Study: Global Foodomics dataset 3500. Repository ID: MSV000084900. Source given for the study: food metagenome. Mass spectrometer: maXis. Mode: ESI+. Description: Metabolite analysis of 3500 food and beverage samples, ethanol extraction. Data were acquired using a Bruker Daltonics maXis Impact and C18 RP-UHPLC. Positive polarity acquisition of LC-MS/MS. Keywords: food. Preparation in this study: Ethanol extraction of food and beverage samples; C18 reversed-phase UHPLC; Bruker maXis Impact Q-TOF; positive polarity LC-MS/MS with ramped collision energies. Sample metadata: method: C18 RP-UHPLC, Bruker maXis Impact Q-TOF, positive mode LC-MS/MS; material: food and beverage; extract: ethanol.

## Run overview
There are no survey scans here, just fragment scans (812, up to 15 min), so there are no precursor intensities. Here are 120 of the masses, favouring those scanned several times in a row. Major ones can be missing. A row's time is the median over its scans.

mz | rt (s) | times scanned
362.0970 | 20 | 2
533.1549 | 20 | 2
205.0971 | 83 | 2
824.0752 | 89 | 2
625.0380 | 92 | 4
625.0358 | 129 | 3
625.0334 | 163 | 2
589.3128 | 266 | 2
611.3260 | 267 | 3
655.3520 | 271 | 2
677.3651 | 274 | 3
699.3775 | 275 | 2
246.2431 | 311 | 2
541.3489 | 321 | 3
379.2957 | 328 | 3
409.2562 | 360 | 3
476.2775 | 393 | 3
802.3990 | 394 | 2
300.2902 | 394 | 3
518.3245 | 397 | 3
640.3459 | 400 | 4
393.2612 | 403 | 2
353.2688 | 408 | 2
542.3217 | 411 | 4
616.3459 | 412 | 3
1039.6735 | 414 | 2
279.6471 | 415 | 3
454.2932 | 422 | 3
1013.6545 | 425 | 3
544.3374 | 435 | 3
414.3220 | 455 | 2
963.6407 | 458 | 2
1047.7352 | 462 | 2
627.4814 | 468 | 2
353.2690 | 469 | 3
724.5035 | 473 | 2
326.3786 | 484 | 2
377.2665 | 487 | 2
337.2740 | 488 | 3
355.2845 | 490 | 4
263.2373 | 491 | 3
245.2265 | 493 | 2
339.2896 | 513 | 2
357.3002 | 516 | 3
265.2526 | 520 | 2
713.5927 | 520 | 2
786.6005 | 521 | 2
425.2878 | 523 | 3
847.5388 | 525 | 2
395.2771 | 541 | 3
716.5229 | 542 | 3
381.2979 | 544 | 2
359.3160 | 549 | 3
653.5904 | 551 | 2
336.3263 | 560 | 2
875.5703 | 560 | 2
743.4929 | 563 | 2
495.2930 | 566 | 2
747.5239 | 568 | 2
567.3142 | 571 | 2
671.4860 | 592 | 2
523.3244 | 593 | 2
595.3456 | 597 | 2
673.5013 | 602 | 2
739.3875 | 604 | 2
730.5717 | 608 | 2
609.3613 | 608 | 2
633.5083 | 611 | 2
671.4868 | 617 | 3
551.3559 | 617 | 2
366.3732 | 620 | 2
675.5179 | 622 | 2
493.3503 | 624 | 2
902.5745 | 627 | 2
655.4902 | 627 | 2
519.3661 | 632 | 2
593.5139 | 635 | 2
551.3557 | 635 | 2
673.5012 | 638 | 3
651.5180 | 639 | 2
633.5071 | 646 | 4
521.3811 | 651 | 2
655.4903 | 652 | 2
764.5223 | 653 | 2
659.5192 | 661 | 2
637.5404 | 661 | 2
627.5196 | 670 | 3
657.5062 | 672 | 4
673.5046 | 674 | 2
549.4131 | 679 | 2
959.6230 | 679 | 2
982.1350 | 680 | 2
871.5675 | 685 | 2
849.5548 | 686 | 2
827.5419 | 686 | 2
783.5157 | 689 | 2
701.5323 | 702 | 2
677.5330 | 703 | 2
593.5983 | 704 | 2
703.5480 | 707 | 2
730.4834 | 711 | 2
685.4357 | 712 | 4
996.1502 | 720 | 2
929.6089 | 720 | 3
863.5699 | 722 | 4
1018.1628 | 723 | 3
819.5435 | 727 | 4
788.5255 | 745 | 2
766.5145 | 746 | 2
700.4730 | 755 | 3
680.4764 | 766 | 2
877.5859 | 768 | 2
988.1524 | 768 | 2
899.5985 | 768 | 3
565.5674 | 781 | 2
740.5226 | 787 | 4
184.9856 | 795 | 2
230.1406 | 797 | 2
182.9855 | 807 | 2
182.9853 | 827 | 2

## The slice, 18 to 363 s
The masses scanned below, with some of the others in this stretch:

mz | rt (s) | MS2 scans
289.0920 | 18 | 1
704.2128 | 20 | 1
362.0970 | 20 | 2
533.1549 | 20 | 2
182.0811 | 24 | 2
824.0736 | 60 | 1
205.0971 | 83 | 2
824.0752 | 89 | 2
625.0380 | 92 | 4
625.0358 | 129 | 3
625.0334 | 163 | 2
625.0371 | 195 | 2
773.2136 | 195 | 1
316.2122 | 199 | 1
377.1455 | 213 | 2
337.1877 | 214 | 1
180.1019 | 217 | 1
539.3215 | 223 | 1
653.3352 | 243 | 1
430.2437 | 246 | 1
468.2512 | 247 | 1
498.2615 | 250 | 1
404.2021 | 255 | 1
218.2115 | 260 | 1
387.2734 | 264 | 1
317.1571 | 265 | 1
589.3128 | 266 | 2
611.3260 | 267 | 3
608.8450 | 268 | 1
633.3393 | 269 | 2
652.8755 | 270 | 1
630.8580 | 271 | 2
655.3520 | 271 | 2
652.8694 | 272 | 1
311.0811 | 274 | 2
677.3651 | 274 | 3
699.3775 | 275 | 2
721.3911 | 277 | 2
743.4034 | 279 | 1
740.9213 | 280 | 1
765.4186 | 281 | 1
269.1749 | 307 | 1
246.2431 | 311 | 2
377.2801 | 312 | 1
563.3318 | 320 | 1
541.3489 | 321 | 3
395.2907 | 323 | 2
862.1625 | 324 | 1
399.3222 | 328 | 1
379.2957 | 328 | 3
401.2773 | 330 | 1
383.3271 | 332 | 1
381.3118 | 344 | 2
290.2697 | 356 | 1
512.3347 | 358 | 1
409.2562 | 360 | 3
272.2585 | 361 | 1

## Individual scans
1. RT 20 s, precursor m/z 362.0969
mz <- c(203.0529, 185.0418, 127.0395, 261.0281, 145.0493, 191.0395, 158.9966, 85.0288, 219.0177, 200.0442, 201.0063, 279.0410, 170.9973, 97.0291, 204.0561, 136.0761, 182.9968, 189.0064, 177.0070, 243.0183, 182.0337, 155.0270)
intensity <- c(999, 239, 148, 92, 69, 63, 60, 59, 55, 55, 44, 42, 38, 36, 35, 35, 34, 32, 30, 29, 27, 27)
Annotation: Fragments with one fitting formula: 127.0395 C6H7O3+, 85.0288 C4H5O2+. No formula scored well. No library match.

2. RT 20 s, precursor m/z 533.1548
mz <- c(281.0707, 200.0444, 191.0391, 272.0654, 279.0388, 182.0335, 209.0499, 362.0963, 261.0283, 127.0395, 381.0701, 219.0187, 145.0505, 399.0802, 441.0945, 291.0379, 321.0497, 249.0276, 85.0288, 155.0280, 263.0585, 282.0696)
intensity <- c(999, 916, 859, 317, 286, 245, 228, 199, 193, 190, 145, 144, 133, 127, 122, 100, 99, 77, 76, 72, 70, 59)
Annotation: Mass differences fit C12H20O10 to 209.0499. Fragments with one fitting formula: 127.0395 C6H7O3+, 85.0288 C4H5O2+. No formula scored well. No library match.

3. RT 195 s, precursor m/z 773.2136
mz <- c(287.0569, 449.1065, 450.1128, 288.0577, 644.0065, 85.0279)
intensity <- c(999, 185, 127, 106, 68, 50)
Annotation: Composition C33H41O21+; not identified further.

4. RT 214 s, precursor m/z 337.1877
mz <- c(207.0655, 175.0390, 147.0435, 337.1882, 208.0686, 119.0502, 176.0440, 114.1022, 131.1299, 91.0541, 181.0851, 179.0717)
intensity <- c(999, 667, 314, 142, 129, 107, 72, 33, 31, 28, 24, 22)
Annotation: Tentatively Sinapoylagmatine, COc1cc(C=CC(=O)NCCCCN=C(N)N)cc(OC)c1O (C16H24N4O4, [M+H]+). Likely class: Cinnamic acids and derivatives.
Peaks:
  119.0502 C8H7O+
  147.0435 C9H7O2+
  175.0390 C10H7O3+
  207.0655 C11H11O4+
  337.1882 C16H25N4O4+ (precursor)
Structure candidates for C16H24N4O4 [M+H]+, most likely first:
  Sinapoylagmatine, COc1cc(C=CC(=O)NCCCCN=C(N)N)cc(OC)c1O (66%)
  none of these (34%)

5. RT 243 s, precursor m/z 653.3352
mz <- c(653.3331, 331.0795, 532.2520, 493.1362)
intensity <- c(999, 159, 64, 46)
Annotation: Best ion formula, uncertain: C33H50N4NaO6S+.
Peaks:
  331.0795 C21H15O2S+
  532.2520 C32H38NO4S+
  653.3331 C33H50N4NaO6S+ (precursor)

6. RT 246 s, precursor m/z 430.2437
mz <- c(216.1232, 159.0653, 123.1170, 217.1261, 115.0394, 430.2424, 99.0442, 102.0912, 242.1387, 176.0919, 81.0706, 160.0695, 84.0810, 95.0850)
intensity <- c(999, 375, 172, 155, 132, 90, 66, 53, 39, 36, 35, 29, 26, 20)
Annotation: Likely COC(=O)CCC(=O)OCCN1C(C)(C)CC(OC(=O)CCC(=O)OC)CC1(C)C (C21H35NO8, [M+H]+). Likely class: Carboxylic acids and derivatives.
Peaks:
  99.0442 C5H7O2+
  102.0912 C5H12NO+
  115.0394 C5H7O3+ from *C(=O)CCC(=O)OC
  123.1170 C9H15+
  159.0653 C7H11O4+ from *CCOC(=O)CCC(=O)OC
  216.1232 C10H18NO4+
  430.2424 C21H36NO8+ (precursor)
Structure candidates for C21H35NO8 [M+H]+, most likely first:
  COC(=O)CCC(=O)OCCN1C(C)(C)CC(OC(=O)CCC(=O)OC)CC1(C)C (78%)
  none of these (22%)

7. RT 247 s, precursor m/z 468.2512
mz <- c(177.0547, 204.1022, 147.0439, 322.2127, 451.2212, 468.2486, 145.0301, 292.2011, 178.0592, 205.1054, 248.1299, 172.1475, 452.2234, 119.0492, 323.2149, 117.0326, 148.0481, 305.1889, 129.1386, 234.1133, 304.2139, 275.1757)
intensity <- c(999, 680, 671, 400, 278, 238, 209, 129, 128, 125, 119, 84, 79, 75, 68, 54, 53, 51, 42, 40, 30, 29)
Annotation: [M+H]+ of C26H33N3O5; a weak lead is COc1cc(C=CC(=O)NCCCCN(CCCN)C(=O)C=Cc2ccc(O)cc2)ccc1O or something close to it. Likely class: Cinnamic acids and derivatives.
Peaks:
  119.0492 C8H7O+
  129.1386 C7H17N2+
  147.0439 C9H7O2+
  177.0547 C10H9O3+
  204.1022 C12H14NO2+
  234.1133 C13H16NO3+
  322.2127 C17H28N3O3+
  468.2486 C26H34N3O5+ (precursor)
Structure candidates for C26H33N3O5 [M+H]+, most likely first:
  COc1cc(C=CC(=O)NCCCCN(CCCN)C(=O)C=Cc2ccc(O)cc2)ccc1O (12%)
  COc1cc(C=CC(=O)NCCCCNCCCNC(=O)C=Cc2ccc(O)cc2)ccc1O (11%)
  COc1cc(C=CC(=O)N(CCCCN)CCCNC(=O)C=Cc2ccc(O)cc2)ccc1O (10%)
  COc1cc(C=CC(=O)NCCCNCCCCNC(=O)C=Cc2ccc(O)cc2)ccc1O (5%)
  none of these (62%)

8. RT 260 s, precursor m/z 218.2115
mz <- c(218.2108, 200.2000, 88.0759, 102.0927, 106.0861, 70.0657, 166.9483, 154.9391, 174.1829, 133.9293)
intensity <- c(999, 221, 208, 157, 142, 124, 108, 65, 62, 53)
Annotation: Best ion formula, uncertain: C12H28NO2+. The call may need more than this one scan.

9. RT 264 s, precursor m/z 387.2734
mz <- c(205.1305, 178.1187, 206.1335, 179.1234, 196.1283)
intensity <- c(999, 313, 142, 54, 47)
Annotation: Composition C20H36N4NaO2+; not identified further.

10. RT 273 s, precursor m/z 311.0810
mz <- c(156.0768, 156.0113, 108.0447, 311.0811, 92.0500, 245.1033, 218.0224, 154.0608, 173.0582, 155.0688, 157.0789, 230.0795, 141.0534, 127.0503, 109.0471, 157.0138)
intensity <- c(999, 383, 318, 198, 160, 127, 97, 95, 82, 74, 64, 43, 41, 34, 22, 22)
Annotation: Likely Sulfadimethoxine, COc1cc(NS(=O)(=O)c2ccc(N)cc2)nc(OC)n1 (C12H14N4O4S, [M+H]+). Likely class: Benzene and substituted derivatives.
Peaks:
  92.0500 C6H6N+ from *c1ccc(N)cc1
  108.0447 C6H6NO+
  154.0608 C6H8N3O2+ from *Nc1cc(OC)nc(OC)n1
  156.0113 C6H6NO2S+ from *S(=O)(=O)c1ccc(N)cc1
  156.0768 C6H10N3O2+ from *Nc1cc(OC)nc(OC)n1
  245.1033 C12H13N4O2+ (H2O2S lost)
  311.0811 C12H15N4O4S+ (precursor)
Structure candidates for C12H14N4O4S [M+H]+, most likely first:
  Sulfadimethoxine, COc1cc(NS(=O)(=O)c2ccc(N)cc2)nc(OC)n1 (79%)
  sulphamoprine, COc1cc(OC)nc(NS(=O)(=O)c2ccc(N)cc2)n1 (9%)
  Sulfadoxine, COc1ncnc(NS(=O)(=O)c2ccc(N)cc2)c1OC (5%)
  none of these (7%)

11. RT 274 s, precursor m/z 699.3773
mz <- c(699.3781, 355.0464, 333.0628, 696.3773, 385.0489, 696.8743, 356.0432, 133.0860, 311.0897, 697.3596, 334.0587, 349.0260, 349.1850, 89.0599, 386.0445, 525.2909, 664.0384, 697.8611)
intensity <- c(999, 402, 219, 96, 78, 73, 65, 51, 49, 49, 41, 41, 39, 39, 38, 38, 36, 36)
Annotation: Fragments with one fitting formula: 133.0860 C6H13O3+, 89.0599 C4H9O2+. No formula scored well. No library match.

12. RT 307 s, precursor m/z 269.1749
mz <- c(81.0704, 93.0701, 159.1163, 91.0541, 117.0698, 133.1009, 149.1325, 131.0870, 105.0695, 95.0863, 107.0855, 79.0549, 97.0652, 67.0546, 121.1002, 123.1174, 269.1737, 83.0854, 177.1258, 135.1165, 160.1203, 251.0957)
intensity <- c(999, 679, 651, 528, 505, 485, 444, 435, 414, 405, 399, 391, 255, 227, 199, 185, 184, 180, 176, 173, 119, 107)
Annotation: Composition C15H25O4+; not identified further.
Peaks:
  67.0546 C5H7+
  79.0549 C6H7+
  81.0704 C6H9+
  83.0854 C6H11+
  91.0541 C7H7+
  93.0701 C7H9+
  95.0863 C7H11+
  97.0652 C6H9O+
  105.0695 C8H9+
  107.0855 C8H11+
  117.0698 C9H9+
  123.1174 C9H15+
  133.1009 C10H13+
  135.1165 C10H15+
  149.1325 C11H17+
  159.1163 C12H15+
  269.1737 C15H25O4+ (precursor)

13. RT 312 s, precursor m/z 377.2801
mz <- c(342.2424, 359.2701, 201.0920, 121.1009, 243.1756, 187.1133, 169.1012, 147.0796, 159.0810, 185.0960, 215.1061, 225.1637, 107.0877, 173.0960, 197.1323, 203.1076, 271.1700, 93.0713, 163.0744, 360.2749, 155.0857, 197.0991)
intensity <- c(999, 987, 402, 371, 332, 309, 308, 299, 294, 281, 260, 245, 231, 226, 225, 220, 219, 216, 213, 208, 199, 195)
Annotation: Composition C22H37N2O3+; not identified further.
Peaks:
  121.1009 C9H13+
  155.0857 C12H11+
  159.0810 C11H11O+
  169.1012 C13H13+
  173.0960 C12H13O+
  185.0960 C13H13O+
  197.1323 C15H17+
  201.0920 C13H13O2+
  203.1076 C13H15O2+
  243.1756 C17H23O+
  342.2424 C22H32NO2+ (H2O + NH3 lost)
  359.2701 C22H35N2O2+ (H2O lost)

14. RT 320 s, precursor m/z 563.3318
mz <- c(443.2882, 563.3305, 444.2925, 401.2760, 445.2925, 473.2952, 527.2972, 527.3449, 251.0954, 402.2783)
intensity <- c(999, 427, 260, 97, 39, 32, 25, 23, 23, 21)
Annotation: Ion C28H48N2NaO8+, likely [M+Na]+ of C28H48N2O8; structure open.
Peaks:
  443.2882 C24H40N2NaO4+
  563.3305 C28H48N2NaO8+ (precursor)

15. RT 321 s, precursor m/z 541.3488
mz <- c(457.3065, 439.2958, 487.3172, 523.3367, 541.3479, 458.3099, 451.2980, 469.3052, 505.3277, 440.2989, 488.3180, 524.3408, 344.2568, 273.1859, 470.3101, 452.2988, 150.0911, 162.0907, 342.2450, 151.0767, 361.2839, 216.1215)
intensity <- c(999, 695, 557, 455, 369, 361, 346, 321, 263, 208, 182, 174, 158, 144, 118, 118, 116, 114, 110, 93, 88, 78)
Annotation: Elutes with scan 14, and together they fit one molecule, C28H48N2O8, as [M+Na]+ there and [M+H]+ here. The ion is then C28H49N2O8+.
Peaks:
  150.0911 C9H12NO+
  273.1859 C18H25O2+
  439.2958 C27H39N2O3+
  457.3065 C27H41N2O4+
  469.3052 C25H43NO7+•
  487.3172 C28H43N2O5+ (3 H2O lost)
  505.3277 C28H45N2O6+ (2 H2O lost)
  541.3479 C28H49N2O8+ (precursor)

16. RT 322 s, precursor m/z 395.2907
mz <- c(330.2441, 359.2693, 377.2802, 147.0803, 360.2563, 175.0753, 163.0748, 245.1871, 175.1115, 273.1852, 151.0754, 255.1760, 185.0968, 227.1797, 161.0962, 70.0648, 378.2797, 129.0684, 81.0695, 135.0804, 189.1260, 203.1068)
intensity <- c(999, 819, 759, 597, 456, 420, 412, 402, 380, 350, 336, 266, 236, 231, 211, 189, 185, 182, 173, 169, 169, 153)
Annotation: Ion C22H39N2O4+, likely [M+H]+ of C22H38N2O4; structure open. This scan alone may not settle the call.
Peaks:
  70.0648 C4H8N+
  81.0695 C6H9+
  135.0804 C9H11O+
  147.0803 C10H11O+
  151.0754 C9H11O2+
  161.0962 C11H13O+
  163.0748 C10H11O2+
  175.0753 C11H11O2+
  175.1115 C12H15O+
  185.0968 C13H13O+
  203.1068 C13H15O2+
  245.1871 C12H25N2O3+
  330.2441 C21H32NO2+
  359.2693 C22H35N2O2+ (2 H2O lost)
  377.2802 C22H37N2O3+ (H2O lost)

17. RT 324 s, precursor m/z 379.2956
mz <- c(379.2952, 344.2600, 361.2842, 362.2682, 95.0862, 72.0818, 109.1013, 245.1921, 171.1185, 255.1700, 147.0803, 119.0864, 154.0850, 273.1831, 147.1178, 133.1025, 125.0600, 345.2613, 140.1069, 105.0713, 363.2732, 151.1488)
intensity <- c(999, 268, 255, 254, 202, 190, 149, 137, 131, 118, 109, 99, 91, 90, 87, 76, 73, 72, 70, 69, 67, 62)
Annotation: Composition C22H39N2O3+; not identified further.

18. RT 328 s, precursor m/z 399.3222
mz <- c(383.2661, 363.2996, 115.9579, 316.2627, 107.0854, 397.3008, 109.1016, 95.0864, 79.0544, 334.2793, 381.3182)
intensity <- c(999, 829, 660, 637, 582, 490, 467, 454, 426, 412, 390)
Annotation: Best ion formula, uncertain: C22H43N2O4+. The call may need more than this one scan.

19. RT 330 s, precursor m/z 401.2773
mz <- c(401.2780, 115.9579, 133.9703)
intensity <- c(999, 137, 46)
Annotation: Composition C22H38N2NaO3+; not identified further. This ion alone may not settle the call.

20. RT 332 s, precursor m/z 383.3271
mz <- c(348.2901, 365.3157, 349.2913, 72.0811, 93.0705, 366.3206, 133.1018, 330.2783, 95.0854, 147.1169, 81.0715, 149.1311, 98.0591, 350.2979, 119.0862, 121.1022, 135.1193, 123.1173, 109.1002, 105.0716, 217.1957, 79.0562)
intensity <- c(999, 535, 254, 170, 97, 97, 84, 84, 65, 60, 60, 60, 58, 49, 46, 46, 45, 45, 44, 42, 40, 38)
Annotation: Ion C22H43N2O3+, likely [M+H]+ of C22H42N2O3; structure open.
Peaks:
  72.0811 C4H10N+
  93.0705 C7H9+
  95.0854 C7H11+
  119.0862 C9H11+
  121.1022 C9H13+
  123.1173 C9H15+
  133.1018 C10H13+
  147.1169 C11H15+
  348.2901 C22H38NO2+ (H2O + NH3 lost)

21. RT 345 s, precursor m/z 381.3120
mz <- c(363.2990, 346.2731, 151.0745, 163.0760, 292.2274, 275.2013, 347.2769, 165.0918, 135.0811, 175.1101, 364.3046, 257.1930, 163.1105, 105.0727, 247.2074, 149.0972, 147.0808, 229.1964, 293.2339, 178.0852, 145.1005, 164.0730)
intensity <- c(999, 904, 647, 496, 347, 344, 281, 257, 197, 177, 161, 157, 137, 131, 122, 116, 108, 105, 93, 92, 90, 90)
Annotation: Fragments with one fitting formula: 165.0918 C10H13O2+, 135.0811 C9H11O+. No formula scored well. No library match.

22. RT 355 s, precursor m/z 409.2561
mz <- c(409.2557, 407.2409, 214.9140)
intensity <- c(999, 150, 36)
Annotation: Best ion formula, uncertain: C21H38NaO6+. This scan alone may not settle the call.

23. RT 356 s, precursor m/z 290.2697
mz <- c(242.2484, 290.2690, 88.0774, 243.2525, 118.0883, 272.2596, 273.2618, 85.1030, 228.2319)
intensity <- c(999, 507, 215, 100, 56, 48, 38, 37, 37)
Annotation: Best ion formula, uncertain: C16H36NO3+.
Peaks:
  242.2484 C15H32NO+ (CH4O2 lost)
  272.2596 C16H34NO2+ (H2O lost)
  290.2690 C16H36NO3+ (precursor)
Structure candidates for C16H36NO3 [M]+, most likely first:
  dodecyl-hydroxy-bis(2-hydroxyethyl)azanium, CCCCCCCCCCCC[N+](O)(CCO)CCO (43%)
  none of these (57%)

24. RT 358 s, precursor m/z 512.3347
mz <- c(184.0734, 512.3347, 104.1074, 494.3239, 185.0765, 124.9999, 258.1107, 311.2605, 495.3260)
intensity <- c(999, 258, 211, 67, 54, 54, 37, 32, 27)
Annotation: Tentatively the lipid LPC 16:0;O (C24H50NO8P, [M+H]+).
Peaks:
  104.1074 C5H14NO+
  124.9999 C2H6O4P+
  184.0734 C5H15NO4P+
  494.3239 C24H49NO7P+ (H2O lost)
  512.3347 C24H51NO8P+ (precursor)

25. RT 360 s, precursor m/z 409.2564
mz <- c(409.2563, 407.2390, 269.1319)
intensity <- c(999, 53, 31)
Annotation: Best ion formula, uncertain: C21H38NaO6+. This scan alone may not settle the call.

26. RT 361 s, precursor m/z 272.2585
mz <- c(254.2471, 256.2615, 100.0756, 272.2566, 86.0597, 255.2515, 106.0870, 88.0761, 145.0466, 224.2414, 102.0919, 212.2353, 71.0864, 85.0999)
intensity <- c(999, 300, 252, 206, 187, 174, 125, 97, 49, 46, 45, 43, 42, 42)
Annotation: Ion C16H34NO2+, likely [M+H]+ of C16H33NO2; structure open.

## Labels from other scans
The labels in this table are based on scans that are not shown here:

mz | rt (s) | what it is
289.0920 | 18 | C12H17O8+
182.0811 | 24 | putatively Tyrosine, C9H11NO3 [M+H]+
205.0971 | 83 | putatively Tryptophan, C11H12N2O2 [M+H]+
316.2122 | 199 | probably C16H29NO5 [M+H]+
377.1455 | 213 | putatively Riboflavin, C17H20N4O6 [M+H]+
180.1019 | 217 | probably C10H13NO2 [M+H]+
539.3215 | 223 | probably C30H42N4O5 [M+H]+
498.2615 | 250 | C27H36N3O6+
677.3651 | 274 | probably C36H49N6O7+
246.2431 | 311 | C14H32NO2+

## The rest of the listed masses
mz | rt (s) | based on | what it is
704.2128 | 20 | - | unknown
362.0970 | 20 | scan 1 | unknown
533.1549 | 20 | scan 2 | unknown
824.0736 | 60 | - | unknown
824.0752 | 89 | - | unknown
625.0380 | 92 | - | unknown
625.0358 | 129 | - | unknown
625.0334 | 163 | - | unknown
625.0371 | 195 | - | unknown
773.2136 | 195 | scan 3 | probably C33H41O21+
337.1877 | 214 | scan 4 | tentatively Sinapoylagmatine, C16H24N4O4 [M+H]+
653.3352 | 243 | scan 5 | tentatively C33H50N4NaO6S+
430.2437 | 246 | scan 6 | likely COC(=O)CCC(=O)OCCN1C(C)(C)CC(OC(=O)CCC(=O)OC)CC1(C)C, C21H35NO8 [M+H]+, usually a lab contaminant
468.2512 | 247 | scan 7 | tentatively COc1cc(C=CC(=O)NCCCCN(CCCN)C(=O)C=Cc2ccc(O)cc2)ccc1O or an isomer, C26H33N3O5 [M+H]+
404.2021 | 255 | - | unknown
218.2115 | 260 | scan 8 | tentatively C12H28NO2+
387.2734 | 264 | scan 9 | probably C20H36N4NaO2+
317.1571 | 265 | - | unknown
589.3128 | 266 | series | likely a PEG-type polymer or detergent, in a series with steps of C2H4O
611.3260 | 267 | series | likely a PEG-type polymer or detergent, in a series with steps of C2H4O
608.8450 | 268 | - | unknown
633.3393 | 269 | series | likely a PEG-type polymer or detergent, in a series with steps of C2H4O
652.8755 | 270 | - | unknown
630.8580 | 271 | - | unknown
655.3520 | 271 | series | likely a PEG-type polymer or detergent, in a series with steps of C2H4O
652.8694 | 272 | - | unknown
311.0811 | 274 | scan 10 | likely Sulfadimethoxine, C12H14N4O4S [M+H]+, often an added standard
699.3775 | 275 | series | likely a PEG-type polymer or detergent, in a series with steps of C2H4O
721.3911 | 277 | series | likely a PEG-type polymer or detergent, in a series with steps of C2H4O
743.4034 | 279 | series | likely a PEG-type polymer or detergent, in a series with steps of C2H4O
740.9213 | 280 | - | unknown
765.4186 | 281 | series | likely a PEG-type polymer or detergent, in a series with steps of C2H4O
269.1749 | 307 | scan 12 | C15H25O4+
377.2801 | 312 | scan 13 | C22H37N2O3+
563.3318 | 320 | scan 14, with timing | probably [M+Na]+ of the molecule that gives 541.3489 (C28H48N2O8)
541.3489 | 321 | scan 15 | probably C28H48N2O8 [M+H]+
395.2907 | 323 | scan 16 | probably C22H38N2O4 [M+H]+
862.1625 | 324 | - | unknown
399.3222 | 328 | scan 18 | tentatively C22H43N2O4+
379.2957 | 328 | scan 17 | probably C22H39N2O3+
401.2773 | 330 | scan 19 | probably C22H38N2NaO3+
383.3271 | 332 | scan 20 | probably C22H42N2O3 [M+H]+
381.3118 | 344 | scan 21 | unknown
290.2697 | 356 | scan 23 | tentatively C16H36NO3+
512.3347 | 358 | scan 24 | tentatively LPC 16:0;O, C24H50NO8P [M+H]+
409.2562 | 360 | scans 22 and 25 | tentatively C21H38NaO6+
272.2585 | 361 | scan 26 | probably C16H33NO2 [M+H]+

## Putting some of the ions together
- At 321 s, 2 masses probably come from one molecule, C28H48N2O8: 541.3489 [M+H]+ and 563.3318 [M+Na]+.